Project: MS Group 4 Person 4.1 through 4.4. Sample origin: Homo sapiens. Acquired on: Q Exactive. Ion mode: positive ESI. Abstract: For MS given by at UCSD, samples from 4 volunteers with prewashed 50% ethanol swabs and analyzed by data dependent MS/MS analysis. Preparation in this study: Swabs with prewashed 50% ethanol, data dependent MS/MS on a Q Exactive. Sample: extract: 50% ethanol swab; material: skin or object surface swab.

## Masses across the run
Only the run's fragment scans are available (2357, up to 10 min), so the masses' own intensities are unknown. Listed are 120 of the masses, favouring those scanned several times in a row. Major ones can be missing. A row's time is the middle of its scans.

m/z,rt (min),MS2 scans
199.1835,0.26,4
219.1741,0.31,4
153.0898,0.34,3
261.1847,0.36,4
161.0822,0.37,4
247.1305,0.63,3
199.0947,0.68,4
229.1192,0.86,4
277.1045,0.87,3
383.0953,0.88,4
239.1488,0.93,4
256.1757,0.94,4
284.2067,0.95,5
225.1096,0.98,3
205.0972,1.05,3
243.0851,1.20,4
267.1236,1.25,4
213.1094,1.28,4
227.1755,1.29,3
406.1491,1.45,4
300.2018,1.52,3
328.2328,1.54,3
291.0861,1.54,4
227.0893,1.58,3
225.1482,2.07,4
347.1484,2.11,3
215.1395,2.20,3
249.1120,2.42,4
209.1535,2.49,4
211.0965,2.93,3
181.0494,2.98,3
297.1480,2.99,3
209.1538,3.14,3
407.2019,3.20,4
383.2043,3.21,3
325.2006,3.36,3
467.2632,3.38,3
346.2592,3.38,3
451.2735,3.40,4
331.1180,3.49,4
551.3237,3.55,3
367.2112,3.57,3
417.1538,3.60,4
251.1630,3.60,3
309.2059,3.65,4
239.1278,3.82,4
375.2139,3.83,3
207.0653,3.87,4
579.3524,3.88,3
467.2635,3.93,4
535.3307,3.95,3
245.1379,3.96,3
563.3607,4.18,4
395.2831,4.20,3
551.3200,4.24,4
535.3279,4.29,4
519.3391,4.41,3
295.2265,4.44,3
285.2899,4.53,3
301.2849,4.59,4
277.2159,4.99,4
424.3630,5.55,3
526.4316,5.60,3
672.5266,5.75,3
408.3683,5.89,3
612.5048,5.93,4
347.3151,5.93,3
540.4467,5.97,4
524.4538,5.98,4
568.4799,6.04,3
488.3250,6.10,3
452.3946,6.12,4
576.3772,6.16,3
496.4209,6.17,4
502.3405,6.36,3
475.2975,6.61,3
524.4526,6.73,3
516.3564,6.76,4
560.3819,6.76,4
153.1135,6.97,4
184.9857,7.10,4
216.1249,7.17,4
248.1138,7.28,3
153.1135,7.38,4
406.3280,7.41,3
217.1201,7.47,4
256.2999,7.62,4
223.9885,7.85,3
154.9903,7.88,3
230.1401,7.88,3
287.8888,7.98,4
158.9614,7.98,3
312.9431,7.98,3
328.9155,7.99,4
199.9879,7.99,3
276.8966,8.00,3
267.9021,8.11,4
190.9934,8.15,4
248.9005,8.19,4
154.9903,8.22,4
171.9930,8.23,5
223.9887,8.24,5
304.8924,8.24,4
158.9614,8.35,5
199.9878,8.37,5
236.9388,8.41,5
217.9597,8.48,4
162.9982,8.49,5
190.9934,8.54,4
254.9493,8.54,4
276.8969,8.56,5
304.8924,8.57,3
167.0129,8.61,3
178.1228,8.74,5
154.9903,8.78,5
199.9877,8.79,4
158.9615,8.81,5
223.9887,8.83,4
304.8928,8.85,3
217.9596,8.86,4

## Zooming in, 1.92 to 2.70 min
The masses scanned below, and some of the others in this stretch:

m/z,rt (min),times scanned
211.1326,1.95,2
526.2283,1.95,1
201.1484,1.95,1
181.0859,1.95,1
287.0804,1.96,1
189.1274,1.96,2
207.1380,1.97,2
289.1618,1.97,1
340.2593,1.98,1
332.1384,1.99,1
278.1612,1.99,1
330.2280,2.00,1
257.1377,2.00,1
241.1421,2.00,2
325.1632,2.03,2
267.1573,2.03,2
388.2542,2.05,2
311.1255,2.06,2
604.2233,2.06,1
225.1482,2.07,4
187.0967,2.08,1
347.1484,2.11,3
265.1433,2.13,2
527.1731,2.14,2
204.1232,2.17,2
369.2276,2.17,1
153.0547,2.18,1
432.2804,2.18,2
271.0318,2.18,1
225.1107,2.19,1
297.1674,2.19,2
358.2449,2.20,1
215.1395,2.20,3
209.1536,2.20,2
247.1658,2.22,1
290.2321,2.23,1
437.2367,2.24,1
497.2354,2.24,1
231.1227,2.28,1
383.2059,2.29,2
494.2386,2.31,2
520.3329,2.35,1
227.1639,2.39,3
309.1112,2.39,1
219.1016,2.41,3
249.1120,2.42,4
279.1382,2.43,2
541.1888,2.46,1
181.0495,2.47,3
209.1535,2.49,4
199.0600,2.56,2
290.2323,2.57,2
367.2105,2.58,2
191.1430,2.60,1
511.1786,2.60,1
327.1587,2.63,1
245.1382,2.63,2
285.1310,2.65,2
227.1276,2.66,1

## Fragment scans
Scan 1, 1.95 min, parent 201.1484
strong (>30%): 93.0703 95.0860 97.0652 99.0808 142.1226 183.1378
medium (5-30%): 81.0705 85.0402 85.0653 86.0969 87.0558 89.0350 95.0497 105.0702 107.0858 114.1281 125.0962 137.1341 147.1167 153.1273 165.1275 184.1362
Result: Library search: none. No formula scored well. Precursor loses H2O to 183.1378, 2 H2O to 165.1275, 3 H2O to 147.1167. Low-mass fragments fit 125.0962 C8H13O+, 99.0808 C6H11O+, 97.0652 C6H9O+, 95.0860 C7H11+, 81.0705 C6H9+.

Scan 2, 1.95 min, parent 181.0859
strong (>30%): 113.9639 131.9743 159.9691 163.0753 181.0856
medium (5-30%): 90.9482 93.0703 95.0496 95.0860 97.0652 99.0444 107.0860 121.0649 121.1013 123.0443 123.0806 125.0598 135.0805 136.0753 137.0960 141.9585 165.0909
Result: Tentative composition C10H13O3+.

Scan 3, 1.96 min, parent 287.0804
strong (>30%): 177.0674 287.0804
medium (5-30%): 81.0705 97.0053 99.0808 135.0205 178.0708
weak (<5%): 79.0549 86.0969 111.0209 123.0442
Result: Likely CCC1(COP(C)(=O)OC)COP(C)(=O)OC1 (C9H20O6P2, [M+H]+). Estimated probability 0.77. Class: Organooxygen compounds.
Ranked candidates for C9H20O6P2 [M+H]+:
CCC1(COP(C)(=O)OC)COP(C)(=O)OC1, p=0.77
something else, p=0.23

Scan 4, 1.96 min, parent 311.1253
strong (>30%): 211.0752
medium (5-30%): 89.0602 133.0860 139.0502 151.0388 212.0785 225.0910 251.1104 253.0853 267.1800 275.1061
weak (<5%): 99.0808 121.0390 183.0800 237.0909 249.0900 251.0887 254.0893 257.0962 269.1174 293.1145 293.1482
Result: Tentative composition C14H19N2O6+. The call may need more than this one scan. Much of the strong signal is not assigned to this ion.

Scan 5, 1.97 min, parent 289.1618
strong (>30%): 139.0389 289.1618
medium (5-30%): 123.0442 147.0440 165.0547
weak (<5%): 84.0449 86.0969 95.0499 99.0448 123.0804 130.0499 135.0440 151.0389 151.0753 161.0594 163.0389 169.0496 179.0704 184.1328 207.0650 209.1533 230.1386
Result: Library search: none. No formula scored well.

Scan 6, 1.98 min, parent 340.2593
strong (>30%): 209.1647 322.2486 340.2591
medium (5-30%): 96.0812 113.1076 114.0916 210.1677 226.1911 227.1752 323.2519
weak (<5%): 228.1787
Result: Likely O=C1CCCCCNC(=O)CCCCCNC(=O)CCCCCN1 (C18H33N3O3, [M+H]+). Estimated probability 0.74. Class: Lactams.
Ranked candidates for C18H33N3O3 [M+H]+:
O=C1CCCCCNC(=O)CCCCCNC(=O)CCCCCN1, p=0.74
something else, p=0.26

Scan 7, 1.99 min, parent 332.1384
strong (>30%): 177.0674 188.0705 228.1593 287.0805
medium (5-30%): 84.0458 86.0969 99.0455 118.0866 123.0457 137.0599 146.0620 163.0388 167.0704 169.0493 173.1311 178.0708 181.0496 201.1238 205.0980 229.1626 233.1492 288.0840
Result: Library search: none. No formula scored well. Precursor loses C2H7N to 287.0805. Low-mass fragments fit 118.0866 C5H12NO2+, 86.0969 C5H12N+.

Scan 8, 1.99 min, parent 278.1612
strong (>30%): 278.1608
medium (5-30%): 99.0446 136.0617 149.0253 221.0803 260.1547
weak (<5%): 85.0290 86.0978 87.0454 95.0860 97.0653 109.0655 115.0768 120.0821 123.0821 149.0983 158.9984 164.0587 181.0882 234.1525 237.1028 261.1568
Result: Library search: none. No formula scored well. Low-mass fragments fit 99.0446 C5H7O2+, 97.0653 C6H9O+, 95.0860 C7H11+, 85.0290 C4H5O2+.

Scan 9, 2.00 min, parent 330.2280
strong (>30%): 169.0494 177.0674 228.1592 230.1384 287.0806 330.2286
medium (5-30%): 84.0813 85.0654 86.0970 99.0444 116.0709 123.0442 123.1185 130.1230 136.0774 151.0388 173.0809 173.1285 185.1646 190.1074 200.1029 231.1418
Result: Likely formula C17H31NO5 ([M+H]+, ion C17H32NO5+). This scan alone may not settle the call. Estimated probability 0.73.
Ranked candidates for C17H31NO5 [M+H]+:
CCOC(=O)CCC(=O)OCCN1C(C)(C)CC(O)CC1(C)C (in silico), p=0.11
CCOC(=O)CCC(=O)OC(C)N1C(C)(C)CC(O)CC1(C)C, p=0.06
something else, p=0.83

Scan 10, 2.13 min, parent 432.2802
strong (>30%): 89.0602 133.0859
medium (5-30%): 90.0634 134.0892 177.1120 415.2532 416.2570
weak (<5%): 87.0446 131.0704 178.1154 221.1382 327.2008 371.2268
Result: Fragment formulas: 415.2532 C18H39O10+, 221.1382 C10H21O5+, 177.1120 C8H17O4+, 133.0859 C6H13O3+, 89.0602 C4H9O2+, 87.0446 C4H7O2+. Likely Nonaethylene glycol, OCCOCCOCCOCCOCCOCCOCCOCCOCCO (C18H38O10, [M+NH4]+). Estimated probability 0.88. Class: Organooxygen compounds.
Ranked candidates for C18H38O10 [M+NH4]+:
Nonaethylene glycol, OCCOCCOCCOCCOCCOCCOCCOCCOCCO, p=0.88
something else, p=0.12

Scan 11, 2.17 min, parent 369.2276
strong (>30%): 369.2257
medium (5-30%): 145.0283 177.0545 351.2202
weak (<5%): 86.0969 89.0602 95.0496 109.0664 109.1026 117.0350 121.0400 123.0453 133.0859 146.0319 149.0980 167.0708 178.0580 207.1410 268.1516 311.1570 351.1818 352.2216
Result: Tentative composition C20H33O6+. The call may need more than this one scan. Estimated probability 0.53.

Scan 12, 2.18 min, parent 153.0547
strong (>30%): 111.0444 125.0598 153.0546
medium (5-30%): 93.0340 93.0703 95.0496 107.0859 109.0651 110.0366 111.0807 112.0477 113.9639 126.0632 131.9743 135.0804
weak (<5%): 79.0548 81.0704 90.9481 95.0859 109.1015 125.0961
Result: [M+H]+ of C8H8O3; a weak lead is Vanillin, COc1cc(C=O)ccc1O or something close to it. Estimated probability 0.53.
Ranked candidates for C8H8O3 [M+H]+:
Vanillin, COc1cc(C=O)ccc1O, p=0.19
Ortho-Vanillin, COc1cccc(C=O)c1O, p=0.04
something else, p=0.77

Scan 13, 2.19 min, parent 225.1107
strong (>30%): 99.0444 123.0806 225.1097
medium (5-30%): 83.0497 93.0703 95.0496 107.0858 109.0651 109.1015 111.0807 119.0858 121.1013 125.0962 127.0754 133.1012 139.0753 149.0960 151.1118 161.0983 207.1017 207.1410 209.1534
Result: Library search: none. No formula scored well. Precursor loses C2H2O3 to 151.1118. Low-mass fragments fit 127.0754 C7H11O2+, 123.0806 C8H11O+, 121.1013 C9H13+, 107.0858 C8H11+, 99.0444 C5H7O2+.

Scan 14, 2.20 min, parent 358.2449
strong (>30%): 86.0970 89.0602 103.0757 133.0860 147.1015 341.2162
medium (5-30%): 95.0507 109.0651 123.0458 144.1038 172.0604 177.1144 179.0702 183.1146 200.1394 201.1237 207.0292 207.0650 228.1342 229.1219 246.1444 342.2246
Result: Tentative composition C15H36NO8+. Estimated probability 0.81.

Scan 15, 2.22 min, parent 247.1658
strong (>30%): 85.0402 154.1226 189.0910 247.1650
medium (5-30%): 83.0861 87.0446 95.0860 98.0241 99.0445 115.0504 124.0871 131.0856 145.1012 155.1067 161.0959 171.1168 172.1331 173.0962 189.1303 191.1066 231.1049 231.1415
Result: Tentative composition C11H23N2O4+. The call may need more than this one scan. Estimated probability 0.57.

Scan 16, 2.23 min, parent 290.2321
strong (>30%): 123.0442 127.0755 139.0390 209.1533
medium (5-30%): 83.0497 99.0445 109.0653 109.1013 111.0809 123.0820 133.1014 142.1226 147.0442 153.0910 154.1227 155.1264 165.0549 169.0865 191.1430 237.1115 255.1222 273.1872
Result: Tentative composition C15H32NO4+. Another ion of the same compound would help confirm this. Estimated probability 0.59.

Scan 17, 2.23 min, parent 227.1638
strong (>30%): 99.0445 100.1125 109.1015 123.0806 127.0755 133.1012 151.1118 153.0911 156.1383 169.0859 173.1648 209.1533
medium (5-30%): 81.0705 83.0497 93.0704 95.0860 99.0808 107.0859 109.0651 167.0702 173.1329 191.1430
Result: Assigned ions: 127.0755 C7H11O2+, 99.0445 C5H7O2+. Likely formula C13H22O3 ([M+H]+, ion C13H23O3+). Estimated probability 0.97.

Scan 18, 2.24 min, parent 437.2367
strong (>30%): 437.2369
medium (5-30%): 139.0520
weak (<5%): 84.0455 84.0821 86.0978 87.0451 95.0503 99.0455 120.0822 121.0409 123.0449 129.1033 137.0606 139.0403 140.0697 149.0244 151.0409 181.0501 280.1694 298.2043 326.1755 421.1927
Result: Elutes with scan 10, and the two masses fit one molecule, C18H38O10, as [M+NH4]+ there and [M+Na]+ here. Without that clue: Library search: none. No formula scored well. Low-mass fragments fit 137.0606 C8H9O2+, 123.0449 C7H7O2+.

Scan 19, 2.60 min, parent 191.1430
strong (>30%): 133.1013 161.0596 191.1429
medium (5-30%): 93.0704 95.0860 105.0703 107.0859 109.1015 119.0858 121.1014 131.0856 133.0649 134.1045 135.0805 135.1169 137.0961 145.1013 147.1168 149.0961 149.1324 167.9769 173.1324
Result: Composition C13H19O+; not identified further. Estimated probability 1.00.

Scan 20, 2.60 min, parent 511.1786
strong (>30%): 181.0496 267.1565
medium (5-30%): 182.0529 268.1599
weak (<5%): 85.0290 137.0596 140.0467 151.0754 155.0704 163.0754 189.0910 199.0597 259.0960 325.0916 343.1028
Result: Composition C24H31O12+; not identified further. Estimated probability 0.96. Class: Tannins.

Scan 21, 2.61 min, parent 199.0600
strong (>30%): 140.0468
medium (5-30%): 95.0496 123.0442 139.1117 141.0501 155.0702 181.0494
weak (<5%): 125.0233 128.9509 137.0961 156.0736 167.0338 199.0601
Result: Losses: CO2 (carbon dioxide) to 155.0702. C9H10O5, seen as [M+H]+. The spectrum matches Syringic acid, COc1cc(C(=O)O)cc(OC)c1O (MSI level 2). Belongs to Benzenoids > Benzene and substituted derivatives.

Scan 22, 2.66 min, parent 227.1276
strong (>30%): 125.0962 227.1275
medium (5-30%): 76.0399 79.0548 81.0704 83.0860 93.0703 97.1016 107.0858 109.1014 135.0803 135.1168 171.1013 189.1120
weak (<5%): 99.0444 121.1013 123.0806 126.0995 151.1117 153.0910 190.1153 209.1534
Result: Assigned ions: 189.1120 C9H17O4+, 125.0962 C8H13O+, 109.1014 C8H13+, 97.1016 C7H13+. Composition C12H19O4+; not identified further. Estimated probability 1.00.

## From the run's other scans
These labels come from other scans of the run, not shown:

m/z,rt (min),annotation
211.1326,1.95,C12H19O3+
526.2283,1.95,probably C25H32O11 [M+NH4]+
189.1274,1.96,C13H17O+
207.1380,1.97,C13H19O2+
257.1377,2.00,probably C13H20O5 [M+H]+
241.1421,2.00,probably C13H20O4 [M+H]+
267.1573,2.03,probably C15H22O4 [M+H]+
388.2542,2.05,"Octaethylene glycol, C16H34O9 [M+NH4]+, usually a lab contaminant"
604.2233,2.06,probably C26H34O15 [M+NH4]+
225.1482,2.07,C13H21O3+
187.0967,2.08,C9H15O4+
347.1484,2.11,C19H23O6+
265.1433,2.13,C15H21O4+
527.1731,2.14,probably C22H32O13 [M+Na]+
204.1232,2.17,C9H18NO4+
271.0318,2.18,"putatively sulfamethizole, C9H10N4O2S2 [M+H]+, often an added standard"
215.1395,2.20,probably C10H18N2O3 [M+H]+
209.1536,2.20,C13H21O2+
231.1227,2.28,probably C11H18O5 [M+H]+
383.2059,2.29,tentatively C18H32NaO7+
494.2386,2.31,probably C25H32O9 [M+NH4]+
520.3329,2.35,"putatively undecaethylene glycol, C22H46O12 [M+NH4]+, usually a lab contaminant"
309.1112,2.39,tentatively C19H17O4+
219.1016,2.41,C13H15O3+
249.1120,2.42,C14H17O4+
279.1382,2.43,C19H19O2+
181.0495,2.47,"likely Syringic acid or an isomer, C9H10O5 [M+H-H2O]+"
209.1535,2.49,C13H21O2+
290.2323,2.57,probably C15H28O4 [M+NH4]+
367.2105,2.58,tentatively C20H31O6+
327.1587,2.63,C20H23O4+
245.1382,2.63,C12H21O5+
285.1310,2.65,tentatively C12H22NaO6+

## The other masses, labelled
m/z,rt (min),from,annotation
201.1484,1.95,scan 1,unknown
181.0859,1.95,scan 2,tentatively C10H13O3+
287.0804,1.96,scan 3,"likely CCC1(COP(C)(=O)OC)COP(C)(=O)OC1, C9H20O6P2 [M+H]+, usually a lab contaminant"
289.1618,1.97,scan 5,unknown
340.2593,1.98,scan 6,"likely O=C1CCCCCNC(=O)CCCCCNC(=O)CCCCCN1, C18H33N3O3 [M+H]+, usually a lab contaminant"
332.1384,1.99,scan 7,unknown
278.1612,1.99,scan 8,unknown
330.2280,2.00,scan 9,probably C17H31NO5 [M+H]+
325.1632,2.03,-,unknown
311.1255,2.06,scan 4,tentatively C14H19N2O6+ (the spectrum may be mixed)
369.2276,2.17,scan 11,tentatively C20H33O6+
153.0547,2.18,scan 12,"tentatively Vanillin or an isomer, C8H8O3 [M+H]+"
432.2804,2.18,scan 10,"likely Nonaethylene glycol, C18H38O10 [M+NH4]+, usually a lab contaminant"
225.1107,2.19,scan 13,unknown
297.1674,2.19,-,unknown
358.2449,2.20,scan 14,tentatively C15H36NO8+
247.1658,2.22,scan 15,tentatively C11H23N2O4+
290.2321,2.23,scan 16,tentatively C15H32NO4+
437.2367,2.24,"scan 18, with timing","probably [M+Na]+ of the molecule that gives 432.2804 (likely Nonaethylene glycol), usually a lab contaminant"
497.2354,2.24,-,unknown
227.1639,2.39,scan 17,probably C13H22O3 [M+H]+
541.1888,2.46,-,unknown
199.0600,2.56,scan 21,"putatively Syringic acid, C9H10O5 [M+H]+"
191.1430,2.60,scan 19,C13H19O+
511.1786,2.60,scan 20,C24H31O12+
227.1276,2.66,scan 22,C12H19O4+

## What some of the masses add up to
- At 2.18 min, 2 masses probably come from one molecule, likely Nonaethylene glycol (C18H38O10), usually a lab contaminant: 432.2804 [M+NH4]+ and 437.2367 [M+Na]+.